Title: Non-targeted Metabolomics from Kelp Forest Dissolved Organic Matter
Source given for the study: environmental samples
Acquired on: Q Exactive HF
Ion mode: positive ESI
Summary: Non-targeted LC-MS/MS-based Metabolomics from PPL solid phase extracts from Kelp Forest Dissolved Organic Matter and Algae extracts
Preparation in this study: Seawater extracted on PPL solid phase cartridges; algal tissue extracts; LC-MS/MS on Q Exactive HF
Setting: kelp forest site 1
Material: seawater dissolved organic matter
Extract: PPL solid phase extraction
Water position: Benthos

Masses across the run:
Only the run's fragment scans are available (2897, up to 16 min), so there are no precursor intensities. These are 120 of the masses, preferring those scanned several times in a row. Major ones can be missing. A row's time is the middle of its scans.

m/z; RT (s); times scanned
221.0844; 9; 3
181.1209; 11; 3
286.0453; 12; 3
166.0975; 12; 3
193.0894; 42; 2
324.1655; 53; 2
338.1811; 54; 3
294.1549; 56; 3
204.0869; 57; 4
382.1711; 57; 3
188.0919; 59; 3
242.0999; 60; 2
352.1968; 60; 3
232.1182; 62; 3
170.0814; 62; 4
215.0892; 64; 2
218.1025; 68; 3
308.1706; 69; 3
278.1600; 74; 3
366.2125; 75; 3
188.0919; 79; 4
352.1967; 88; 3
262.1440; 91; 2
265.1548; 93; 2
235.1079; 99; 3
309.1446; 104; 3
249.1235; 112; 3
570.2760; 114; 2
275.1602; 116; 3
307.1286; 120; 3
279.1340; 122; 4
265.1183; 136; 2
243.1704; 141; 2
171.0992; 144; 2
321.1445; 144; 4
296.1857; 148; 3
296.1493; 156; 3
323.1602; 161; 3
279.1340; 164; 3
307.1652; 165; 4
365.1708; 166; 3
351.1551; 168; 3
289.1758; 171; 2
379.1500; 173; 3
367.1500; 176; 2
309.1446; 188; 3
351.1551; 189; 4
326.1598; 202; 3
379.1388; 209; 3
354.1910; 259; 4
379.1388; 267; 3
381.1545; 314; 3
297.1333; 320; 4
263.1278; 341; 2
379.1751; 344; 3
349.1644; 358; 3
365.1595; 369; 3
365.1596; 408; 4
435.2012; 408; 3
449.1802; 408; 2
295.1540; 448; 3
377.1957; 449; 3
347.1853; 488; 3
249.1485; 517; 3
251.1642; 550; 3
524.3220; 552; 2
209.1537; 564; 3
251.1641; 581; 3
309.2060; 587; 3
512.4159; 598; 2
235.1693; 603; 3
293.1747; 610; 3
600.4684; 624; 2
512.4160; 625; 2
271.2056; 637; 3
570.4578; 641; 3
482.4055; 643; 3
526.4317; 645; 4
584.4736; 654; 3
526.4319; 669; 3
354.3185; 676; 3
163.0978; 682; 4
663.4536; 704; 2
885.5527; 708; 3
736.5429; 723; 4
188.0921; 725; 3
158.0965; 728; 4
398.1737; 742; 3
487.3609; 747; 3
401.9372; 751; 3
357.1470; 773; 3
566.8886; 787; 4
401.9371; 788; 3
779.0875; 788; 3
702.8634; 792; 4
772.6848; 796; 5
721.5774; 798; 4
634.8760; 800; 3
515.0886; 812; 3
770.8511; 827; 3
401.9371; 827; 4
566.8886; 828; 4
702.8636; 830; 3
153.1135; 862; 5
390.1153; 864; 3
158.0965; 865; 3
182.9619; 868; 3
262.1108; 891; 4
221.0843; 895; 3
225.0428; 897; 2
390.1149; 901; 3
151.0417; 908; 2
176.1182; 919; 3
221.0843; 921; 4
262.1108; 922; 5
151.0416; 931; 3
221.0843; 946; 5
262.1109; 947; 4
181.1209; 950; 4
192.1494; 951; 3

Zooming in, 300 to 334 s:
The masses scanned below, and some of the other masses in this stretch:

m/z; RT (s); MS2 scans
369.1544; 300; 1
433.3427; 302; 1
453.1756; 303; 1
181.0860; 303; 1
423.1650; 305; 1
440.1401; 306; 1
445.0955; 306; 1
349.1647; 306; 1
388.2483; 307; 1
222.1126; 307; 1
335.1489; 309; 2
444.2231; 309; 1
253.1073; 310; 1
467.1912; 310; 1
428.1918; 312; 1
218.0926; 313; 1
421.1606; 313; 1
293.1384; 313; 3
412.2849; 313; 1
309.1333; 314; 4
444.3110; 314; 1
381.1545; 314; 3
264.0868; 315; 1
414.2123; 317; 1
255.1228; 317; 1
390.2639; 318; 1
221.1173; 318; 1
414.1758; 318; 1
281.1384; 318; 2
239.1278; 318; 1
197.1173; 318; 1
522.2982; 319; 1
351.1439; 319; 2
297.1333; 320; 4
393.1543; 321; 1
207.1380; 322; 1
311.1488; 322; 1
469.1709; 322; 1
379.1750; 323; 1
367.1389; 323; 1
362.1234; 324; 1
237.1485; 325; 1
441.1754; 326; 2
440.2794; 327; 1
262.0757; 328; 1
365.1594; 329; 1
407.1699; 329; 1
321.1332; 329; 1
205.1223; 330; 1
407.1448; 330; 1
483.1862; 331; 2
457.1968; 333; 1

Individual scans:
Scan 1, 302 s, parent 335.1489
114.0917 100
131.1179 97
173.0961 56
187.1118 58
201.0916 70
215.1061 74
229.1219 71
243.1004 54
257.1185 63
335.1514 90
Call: Composition C18H23O6+; not identified further.
Assigned peaks: 173.0961: C12H13O+; 187.1118: C13H15O+; 201.0916: C13H13O2+; 215.1061: C14H15O2+; 229.1219: C15H17O2+; 257.1185: C16H17O3+; 335.1514: C18H23O6+ (precursor)

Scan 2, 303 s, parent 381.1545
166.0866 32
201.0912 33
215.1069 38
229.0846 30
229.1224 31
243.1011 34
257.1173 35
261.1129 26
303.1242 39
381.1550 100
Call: Likely formula C19H24O8 ([M+H]+, ion C19H25O8+).
Assigned peaks: 201.0912: C13H13O2+; 215.1069: C14H15O2+; 229.1224: C15H17O2+; 243.1011: C15H15O3+; 257.1173: C16H17O3+; 261.1129: C15H17O4+; 303.1242: C17H19O5+; 381.1550: C19H25O8+ (precursor)

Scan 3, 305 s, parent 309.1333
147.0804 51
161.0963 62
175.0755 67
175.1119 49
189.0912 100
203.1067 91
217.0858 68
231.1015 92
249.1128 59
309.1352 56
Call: Likely formula C16H20O6 ([M+H]+, ion C16H21O6+).
Assigned peaks: 147.0804: C10H11O+; 161.0963: C11H13O+; 175.0755: C11H11O2+; 175.1119: C12H15O+; 189.0912: C12H13O2+; 203.1067: C13H15O2+; 217.0858: C13H13O3+; 231.1015: C14H15O3+; 249.1128: C14H17O4+; 309.1352: C16H21O6+ (precursor)

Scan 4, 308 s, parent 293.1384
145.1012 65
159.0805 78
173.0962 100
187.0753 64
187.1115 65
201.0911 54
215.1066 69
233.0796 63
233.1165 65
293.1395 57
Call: Composition C16H21O5+; not identified further.
Assigned peaks: 145.1012: C11H13+; 159.0805: C11H11O+; 173.0962: C12H13O+; 187.0753: C12H11O2+; 187.1115: C13H15O+; 201.0911: C13H13O2+; 215.1066: C14H15O2+; 293.1395: C16H21O5+ (precursor)

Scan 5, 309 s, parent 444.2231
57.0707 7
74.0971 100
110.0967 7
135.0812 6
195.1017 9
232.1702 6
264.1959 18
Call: Tentative composition C21H34NO9+.
Assigned peaks: 57.0707: C4H9+; 135.0812: C9H11O+; 195.1017: C11H15O3+; 232.1702: C15H22NO+; 264.1959: C16H26NO2+

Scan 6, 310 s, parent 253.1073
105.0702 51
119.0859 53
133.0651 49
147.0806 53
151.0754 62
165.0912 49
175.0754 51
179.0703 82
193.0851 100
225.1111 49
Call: Composition C13H17O5+; not identified further.
Assigned peaks: 105.0702: C8H9+; 119.0859: C9H11+; 133.0651: C9H9O+; 147.0806: C10H11O+; 151.0754: C9H11O2+; 165.0912: C10H13O2+; 175.0754: C11H11O2+; 179.0703: C10H11O3+

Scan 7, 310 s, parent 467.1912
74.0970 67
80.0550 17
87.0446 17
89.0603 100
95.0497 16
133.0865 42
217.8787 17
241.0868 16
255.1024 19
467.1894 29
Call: Tentative composition C23H31O10+.
Assigned peaks: 87.0446: C4H7O2+; 89.0603: C4H9O2+; 95.0497: C6H7O+; 133.0865: C6H13O3+; 241.0868: C15H13O3+; 255.1024: C16H15O3+; 467.1894: C23H31O10+ (precursor)

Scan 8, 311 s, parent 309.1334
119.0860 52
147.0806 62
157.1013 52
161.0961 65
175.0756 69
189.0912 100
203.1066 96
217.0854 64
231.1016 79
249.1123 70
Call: Likely formula C16H20O6 ([M+H]+, ion C16H21O6+).
Assigned peaks: 119.0860: C9H11+; 147.0806: C10H11O+; 157.1013: C12H13+; 161.0961: C11H13O+; 175.0756: C11H11O2+; 189.0912: C12H13O2+; 203.1066: C13H15O2+; 231.1016: C14H15O3+; 249.1123: C14H17O4+

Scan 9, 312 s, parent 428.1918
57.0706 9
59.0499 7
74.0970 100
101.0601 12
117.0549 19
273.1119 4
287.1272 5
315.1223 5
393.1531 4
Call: Tentative composition C20H30NO9+.
Assigned peaks: 57.0706: C4H9+; 59.0499: C3H7O+; 74.0970: C4H12N+; 101.0601: C5H9O2+; 117.0549: C5H9O3+

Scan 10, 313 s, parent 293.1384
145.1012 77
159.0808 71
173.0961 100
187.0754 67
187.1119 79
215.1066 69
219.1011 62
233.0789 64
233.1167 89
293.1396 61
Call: Composition C16H21O5+; not identified further.
Assigned peaks: 145.1012: C11H13+; 159.0808: C11H11O+; 173.0961: C12H13O+; 187.0754: C12H11O2+; 187.1119: C13H15O+; 215.1066: C14H15O2+; 219.1011: C13H15O3+; 233.1167: C14H17O3+; 293.1396: C16H21O5+ (precursor)

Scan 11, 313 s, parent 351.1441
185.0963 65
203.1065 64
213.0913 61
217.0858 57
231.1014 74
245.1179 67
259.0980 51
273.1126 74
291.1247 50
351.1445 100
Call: Likely formula C18H22O7 ([M+H]+, ion C18H23O7+).
Assigned peaks: 185.0963: C13H13O+; 203.1065: C13H15O2+; 213.0913: C14H13O2+; 217.0858: C13H13O3+; 231.1014: C14H15O3+; 245.1179: C15H17O3+; 259.0980: C15H15O4+; 273.1126: C16H17O4+; 351.1445: C18H23O7+ (precursor)

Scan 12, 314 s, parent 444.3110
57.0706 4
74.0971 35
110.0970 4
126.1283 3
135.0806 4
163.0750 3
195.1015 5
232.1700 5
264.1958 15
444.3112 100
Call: Tentative composition C27H42NO4+.
Assigned peaks: 57.0706: C4H9+; 74.0971: C4H12N+; 110.0970: C7H12N+; 126.1283: C8H16N+; 135.0806: C9H11O+; 163.0750: C10H11O2+; 195.1015: C11H15O3+; 232.1700: C15H22NO+; 264.1958: C16H26NO2+; 444.3112: C27H42NO4+ (precursor)

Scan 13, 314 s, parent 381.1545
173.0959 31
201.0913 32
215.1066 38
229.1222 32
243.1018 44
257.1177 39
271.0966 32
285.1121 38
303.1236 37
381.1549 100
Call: Likely formula C19H24O8 ([M+H]+, ion C19H25O8+).
Assigned peaks: 173.0959: C12H13O+; 201.0913: C13H13O2+; 215.1066: C14H15O2+; 229.1222: C15H17O2+; 243.1018: C15H15O3+; 257.1177: C16H17O3+; 271.0966: C16H15O4+; 285.1121: C17H17O4+; 303.1236: C17H19O5+; 381.1549: C19H25O8+ (precursor)

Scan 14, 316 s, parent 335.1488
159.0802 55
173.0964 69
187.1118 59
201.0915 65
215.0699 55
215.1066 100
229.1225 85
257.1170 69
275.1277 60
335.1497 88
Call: Composition C18H23O6+; not identified further.
Assigned peaks: 159.0802: C11H11O+; 173.0964: C12H13O+; 187.1118: C13H15O+; 201.0915: C13H13O2+; 215.0699: C13H11O3+; 215.1066: C14H15O2+; 229.1225: C15H17O2+; 257.1170: C16H17O3+; 275.1277: C16H19O4+; 335.1497: C18H23O6+ (precursor)

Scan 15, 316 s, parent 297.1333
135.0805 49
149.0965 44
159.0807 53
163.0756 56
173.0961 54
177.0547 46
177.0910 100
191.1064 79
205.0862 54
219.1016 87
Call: Likely formula C15H20O6 ([M+H]+, ion C15H21O6+).
Assigned peaks: 135.0805: C9H11O+; 149.0965: C10H13O+; 159.0807: C11H11O+; 163.0756: C10H11O2+; 173.0961: C12H13O+; 177.0547: C10H9O3+; 177.0910: C11H13O2+; 191.1064: C12H15O2+; 205.0862: C12H13O3+; 219.1016: C13H15O3+

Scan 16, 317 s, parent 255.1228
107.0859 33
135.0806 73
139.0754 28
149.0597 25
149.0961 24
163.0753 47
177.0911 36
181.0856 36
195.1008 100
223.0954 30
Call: Likely formula C13H18O5 ([M+H]+, ion C13H19O5+).
Assigned peaks: 107.0859: C8H11+; 135.0806: C9H11O+; 139.0754: C8H11O2+; 149.0597: C9H9O2+; 149.0961: C10H13O+; 163.0753: C10H11O2+; 177.0911: C11H13O2+; 181.0856: C10H13O3+

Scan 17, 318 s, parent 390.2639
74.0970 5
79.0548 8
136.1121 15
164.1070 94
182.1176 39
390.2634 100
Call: Composition C23H36NO4+; not identified further.
Assigned peaks: 74.0970: C4H12N+; 79.0548: C6H7+; 136.1121: C9H14N+; 164.1070: C10H14NO+; 182.1176: C10H16NO2+; 390.2634: C23H36NO4+ (precursor)

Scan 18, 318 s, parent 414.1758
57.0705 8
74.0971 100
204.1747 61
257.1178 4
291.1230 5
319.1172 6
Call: Composition C19H28NO9+; not identified further.
Assigned peaks: 57.0705: C4H9+; 204.1747: C14H22N+; 257.1178: C16H17O3+; 291.1230: C16H19O5+

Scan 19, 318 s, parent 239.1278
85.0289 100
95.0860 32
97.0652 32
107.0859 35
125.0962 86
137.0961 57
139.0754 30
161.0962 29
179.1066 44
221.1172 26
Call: Likely formula C13H18O4 ([M+H]+, ion C13H19O4+).
Assigned peaks: 85.0289: C4H5O2+; 95.0860: C7H11+; 97.0652: C6H9O+; 107.0859: C8H11+; 125.0962: C8H13O+; 137.0961: C9H13O+; 139.0754: C8H11O2+; 161.0962: C11H13O+; 179.1066: C11H15O2+; 221.1172: C13H17O3+

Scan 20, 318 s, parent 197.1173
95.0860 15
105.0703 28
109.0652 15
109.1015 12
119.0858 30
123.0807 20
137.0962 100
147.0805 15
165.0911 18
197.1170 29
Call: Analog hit: Methyl jasmonate | CCC=CCC1C(=O)CCC1CC(=O)OC | [M+H]+ | delta -28.0313 | -C2H4. Formula C11H16O3, [M+H]+. The formula is firmer than the structure.
Assigned peaks: 95.0860: C7H11+; 105.0703: C8H9+; 109.0652: C7H9O+; 109.1015: C8H13+; 119.0858: C9H11+; 123.0807: C8H11O+; 137.0962: C9H13O+; 147.0805: C10H11O+; 165.0911: C10H13O2+; 197.1170: C11H17O3+ (precursor)

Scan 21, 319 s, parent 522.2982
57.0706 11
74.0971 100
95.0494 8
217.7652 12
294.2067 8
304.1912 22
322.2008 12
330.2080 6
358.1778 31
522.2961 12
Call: Fragments with one fitting formula: 95.0494 C6H7O+, 74.0971 C4H12N+. Formula candidates: C28H45NO6P+ 0.35.

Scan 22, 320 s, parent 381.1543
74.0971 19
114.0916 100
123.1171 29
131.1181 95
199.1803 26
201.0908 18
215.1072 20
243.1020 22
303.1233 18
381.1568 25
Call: Likely formula C19H24O8 ([M+H]+, ion C19H25O8+).
Assigned peaks: 123.1171: C9H15+; 201.0908: C13H13O2+; 215.1072: C14H15O2+; 243.1020: C15H15O3+; 303.1233: C17H19O5+; 381.1568: C19H25O8+ (precursor)

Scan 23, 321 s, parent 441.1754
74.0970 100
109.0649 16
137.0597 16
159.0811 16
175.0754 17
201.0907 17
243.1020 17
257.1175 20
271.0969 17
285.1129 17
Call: Tentative composition C21H29O10+.
Assigned peaks: 109.0649: C7H9O+; 137.0597: C8H9O2+; 159.0811: C11H11O+; 175.0754: C11H11O2+; 201.0907: C13H13O2+; 243.1020: C15H15O3+; 257.1175: C16H17O3+

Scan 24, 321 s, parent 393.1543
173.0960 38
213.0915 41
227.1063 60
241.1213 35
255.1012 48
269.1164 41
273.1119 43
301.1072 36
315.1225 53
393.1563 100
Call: Likely formula C20H24O8 ([M+H]+, ion C20H25O8+).
Assigned peaks: 173.0960: C12H13O+; 213.0915: C14H13O2+; 227.1063: C15H15O2+; 255.1012: C16H15O3+; 273.1119: C16H17O4+; 301.1072: C17H17O5+; 315.1225: C18H19O5+; 393.1563: C20H25O8+ (precursor)

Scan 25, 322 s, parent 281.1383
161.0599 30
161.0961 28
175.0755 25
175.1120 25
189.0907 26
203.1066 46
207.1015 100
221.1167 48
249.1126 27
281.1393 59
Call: Likely formula C15H20O5 ([M+H]+, ion C15H21O5+).
Assigned peaks: 161.0599: C10H9O2+; 161.0961: C11H13O+; 175.0755: C11H11O2+; 175.1120: C12H15O+; 189.0907: C12H13O2+; 203.1066: C13H15O2+; 207.1015: C12H15O3+; 249.1126: C14H17O4+; 281.1393: C15H21O5+ (precursor)

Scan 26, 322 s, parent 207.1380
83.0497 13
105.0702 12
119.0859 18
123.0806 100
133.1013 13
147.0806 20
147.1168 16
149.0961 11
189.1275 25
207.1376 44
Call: Composition C13H19O2+; not identified further.
Assigned peaks: 83.0497: C5H7O+; 105.0702: C8H9+; 119.0859: C9H11+; 123.0806: C8H11O+; 133.1013: C10H13+; 147.0806: C10H11O+; 147.1168: C11H15+; 149.0961: C10H13O+; 189.1275: C13H17O+; 207.1376: C13H19O2+ (precursor)
Chance of each structure for C13H18O2 [M+H]+: 4-Oxo-b-ionone, CC(=O)C=CC1=C(C)C(=O)CCC1(C)C, p=8%; 3,5,5-trimethyl-4-[(E)-3-oxobut-1-enyl]cyclohex-2-en-1-one, CC(=O)C=CC1C(C)=CC(=O)CC1(C)C, p=5%; CC1=CCC2(O1)C(C)=CC(=O)CC2(C)C, p=5%; not listed, p=82%

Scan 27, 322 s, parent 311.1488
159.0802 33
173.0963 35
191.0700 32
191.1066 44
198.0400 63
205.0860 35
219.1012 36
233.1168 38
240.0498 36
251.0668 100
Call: Likely formula C16H22O6 ([M+H]+, ion C16H23O6+).
Assigned peaks: 159.0802: C11H11O+; 173.0963: C12H13O+; 191.0700: C11H11O3+; 191.1066: C12H15O2+; 205.0860: C12H13O3+; 219.1012: C13H15O3+; 233.1168: C14H17O3+

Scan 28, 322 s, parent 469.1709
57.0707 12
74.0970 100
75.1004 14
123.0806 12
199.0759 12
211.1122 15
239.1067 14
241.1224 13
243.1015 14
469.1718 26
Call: Fragments with one fitting formula: 123.0806 C8H11O+, 74.0970 C4H12N+.

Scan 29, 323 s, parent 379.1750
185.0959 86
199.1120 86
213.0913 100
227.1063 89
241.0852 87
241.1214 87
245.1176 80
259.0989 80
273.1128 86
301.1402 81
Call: Likely formula C20H26O7 ([M+H]+, ion C20H27O7+).
Assigned peaks: 185.0959: C13H13O+; 199.1120: C14H15O+; 213.0913: C14H13O2+; 227.1063: C15H15O2+; 245.1176: C15H17O3+; 273.1128: C16H17O4+

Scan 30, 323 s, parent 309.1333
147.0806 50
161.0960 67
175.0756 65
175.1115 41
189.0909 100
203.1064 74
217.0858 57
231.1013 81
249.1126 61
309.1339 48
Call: Likely formula C16H20O6 ([M+H]+, ion C16H21O6+).
Assigned peaks: 147.0806: C10H11O+; 161.0960: C11H13O+; 175.0756: C11H11O2+; 175.1115: C12H15O+; 189.0909: C12H13O2+; 203.1064: C13H15O2+; 217.0858: C13H13O3+; 231.1013: C14H15O3+; 249.1126: C14H17O4+; 309.1339: C16H21O6+ (precursor)

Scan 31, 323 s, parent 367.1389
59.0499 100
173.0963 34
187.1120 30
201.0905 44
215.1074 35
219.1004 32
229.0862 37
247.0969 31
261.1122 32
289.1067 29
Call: Likely formula C18H22O8 ([M+H]+, ion C18H23O8+).
Assigned peaks: 59.0499: C3H7O+; 173.0963: C12H13O+; 187.1120: C13H15O+; 201.0905: C13H13O2+; 215.1074: C14H15O2+; 229.0862: C14H13O3+; 247.0969: C14H15O4+; 261.1122: C15H17O4+; 289.1067: C16H17O5+

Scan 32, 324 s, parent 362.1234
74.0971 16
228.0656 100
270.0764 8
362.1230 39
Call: Likely formula C18H19NO7 ([M+H]+, ion C18H20NO7+).
Assigned peaks: 74.0971: C4H12N+; 228.0656: C13H10NO3+; 270.0764: C15H12NO4+; 362.1230: C18H20NO7+ (precursor)

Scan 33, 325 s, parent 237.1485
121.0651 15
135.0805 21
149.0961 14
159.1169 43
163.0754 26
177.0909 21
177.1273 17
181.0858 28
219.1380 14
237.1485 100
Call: Likely formula C14H20O3 ([M+H]+, ion C14H21O3+).
Assigned peaks: 121.0651: C8H9O+; 135.0805: C9H11O+; 149.0961: C10H13O+; 159.1169: C12H15+; 163.0754: C10H11O2+; 177.0909: C11H13O2+; 177.1273: C12H17O+; 181.0858: C10H13O3+; 219.1380: C14H19O2+; 237.1485: C14H21O3+ (precursor)

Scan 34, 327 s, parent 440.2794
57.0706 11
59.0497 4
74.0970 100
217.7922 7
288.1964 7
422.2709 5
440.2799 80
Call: Composition C27H38NO4+; not identified further.
Assigned peaks: 57.0706: C4H9+; 59.0497: C3H7O+; 74.0970: C4H12N+; 288.1964: C18H26NO2+; 422.2709: C27H36NO3+; 440.2799: C27H38NO4+ (precursor)

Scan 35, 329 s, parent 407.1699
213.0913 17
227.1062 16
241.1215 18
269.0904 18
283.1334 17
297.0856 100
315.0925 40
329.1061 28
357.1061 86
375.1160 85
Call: Tentative composition C21H27O8+. This scan alone may not settle the call.

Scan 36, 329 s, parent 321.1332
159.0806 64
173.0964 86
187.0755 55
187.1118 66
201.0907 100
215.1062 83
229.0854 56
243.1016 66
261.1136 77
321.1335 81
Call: Composition C17H21O6+; not identified further.
Assigned peaks: 159.0806: C11H11O+; 173.0964: C12H13O+; 187.0755: C12H11O2+; 187.1118: C13H15O+; 201.0907: C13H13O2+; 215.1062: C14H15O2+; 229.0854: C14H13O3+; 243.1016: C15H15O3+; 261.1136: C15H17O4+; 321.1335: C17H21O6+ (precursor)

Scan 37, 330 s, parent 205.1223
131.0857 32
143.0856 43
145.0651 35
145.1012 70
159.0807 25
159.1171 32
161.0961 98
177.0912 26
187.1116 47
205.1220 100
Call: Composition C13H17O2+; not identified further.
Assigned peaks: 131.0857: C10H11+; 143.0856: C11H11+; 145.0651: C10H9O+; 145.1012: C11H13+; 159.0807: C11H11O+; 159.1171: C12H15+; 161.0961: C11H13O+; 177.0912: C11H13O2+; 187.1116: C13H15O+; 205.1220: C13H17O2+ (precursor)

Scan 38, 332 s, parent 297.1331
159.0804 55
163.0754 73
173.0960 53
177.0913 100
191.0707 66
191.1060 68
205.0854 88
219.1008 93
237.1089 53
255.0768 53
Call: Likely formula C15H20O6 ([M+H]+, ion C15H21O6+).
Assigned peaks: 159.0804: C11H11O+; 163.0754: C10H11O2+; 173.0960: C12H13O+; 177.0913: C11H13O2+; 191.0707: C11H11O3+; 205.0854: C12H13O3+

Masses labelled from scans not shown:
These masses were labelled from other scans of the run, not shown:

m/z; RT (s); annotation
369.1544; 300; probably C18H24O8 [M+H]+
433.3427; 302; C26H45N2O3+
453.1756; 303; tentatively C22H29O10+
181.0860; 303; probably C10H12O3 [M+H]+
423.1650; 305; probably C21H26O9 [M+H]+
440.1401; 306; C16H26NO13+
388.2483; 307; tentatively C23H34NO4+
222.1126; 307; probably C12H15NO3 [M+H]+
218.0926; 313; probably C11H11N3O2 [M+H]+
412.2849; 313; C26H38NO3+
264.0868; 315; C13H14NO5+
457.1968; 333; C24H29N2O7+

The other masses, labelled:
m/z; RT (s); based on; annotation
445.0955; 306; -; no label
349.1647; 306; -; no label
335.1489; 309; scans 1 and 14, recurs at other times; C18H23O6+ (perhaps background, or a peak's tail)
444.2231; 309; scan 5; tentatively C21H34NO9+
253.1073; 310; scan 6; C13H17O5+
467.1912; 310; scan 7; tentatively C23H31O10+
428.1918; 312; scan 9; tentatively C20H30NO9+
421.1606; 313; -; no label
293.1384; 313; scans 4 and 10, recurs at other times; C16H21O5+ (perhaps background, or a peak's tail)
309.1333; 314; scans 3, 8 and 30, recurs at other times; probably C16H20O6 [M+H]+ (perhaps background, or a peak's tail)
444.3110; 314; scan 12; tentatively C27H42NO4+
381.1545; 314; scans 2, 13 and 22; probably C19H24O8 [M+H]+
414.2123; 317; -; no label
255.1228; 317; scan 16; probably C13H18O5 [M+H]+
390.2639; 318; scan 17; C23H36NO4+
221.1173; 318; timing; probably [M+H-H2O]+ of the molecule that gives 239.1278 (C13H18O4)
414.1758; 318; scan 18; C19H28NO9+
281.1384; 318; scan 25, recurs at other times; probably C15H20O5 [M+H]+ (perhaps background, or a peak's tail)
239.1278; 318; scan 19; probably C13H18O4 [M+H]+
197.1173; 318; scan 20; probably C11H16O3 [M+H]+
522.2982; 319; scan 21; no label
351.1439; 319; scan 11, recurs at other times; probably C18H22O7 [M+H]+ (perhaps background, or a peak's tail)
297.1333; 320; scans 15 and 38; probably C15H20O6 [M+H]+
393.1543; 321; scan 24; probably C20H24O8 [M+H]+
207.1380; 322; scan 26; C13H19O2+
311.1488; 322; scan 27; probably C16H22O6 [M+H]+
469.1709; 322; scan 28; no label
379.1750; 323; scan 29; probably C20H26O7 [M+H]+
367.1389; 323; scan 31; probably C18H22O8 [M+H]+
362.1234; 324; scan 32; probably C18H19NO7 [M+H]+
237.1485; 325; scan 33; probably C14H20O3 [M+H]+
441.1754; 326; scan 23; tentatively C21H29O10+
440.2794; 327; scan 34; C27H38NO4+
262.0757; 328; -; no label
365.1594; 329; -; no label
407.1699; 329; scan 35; tentatively C21H27O8+
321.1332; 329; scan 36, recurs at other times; C17H21O6+ (perhaps background, or a peak's tail)
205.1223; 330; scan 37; C13H17O2+
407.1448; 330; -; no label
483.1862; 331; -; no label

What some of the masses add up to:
- At 318 s, 2 masses probably come from one molecule, C13H18O4: 239.1278 [M+H]+ and 221.1173 [M+H-H2O]+.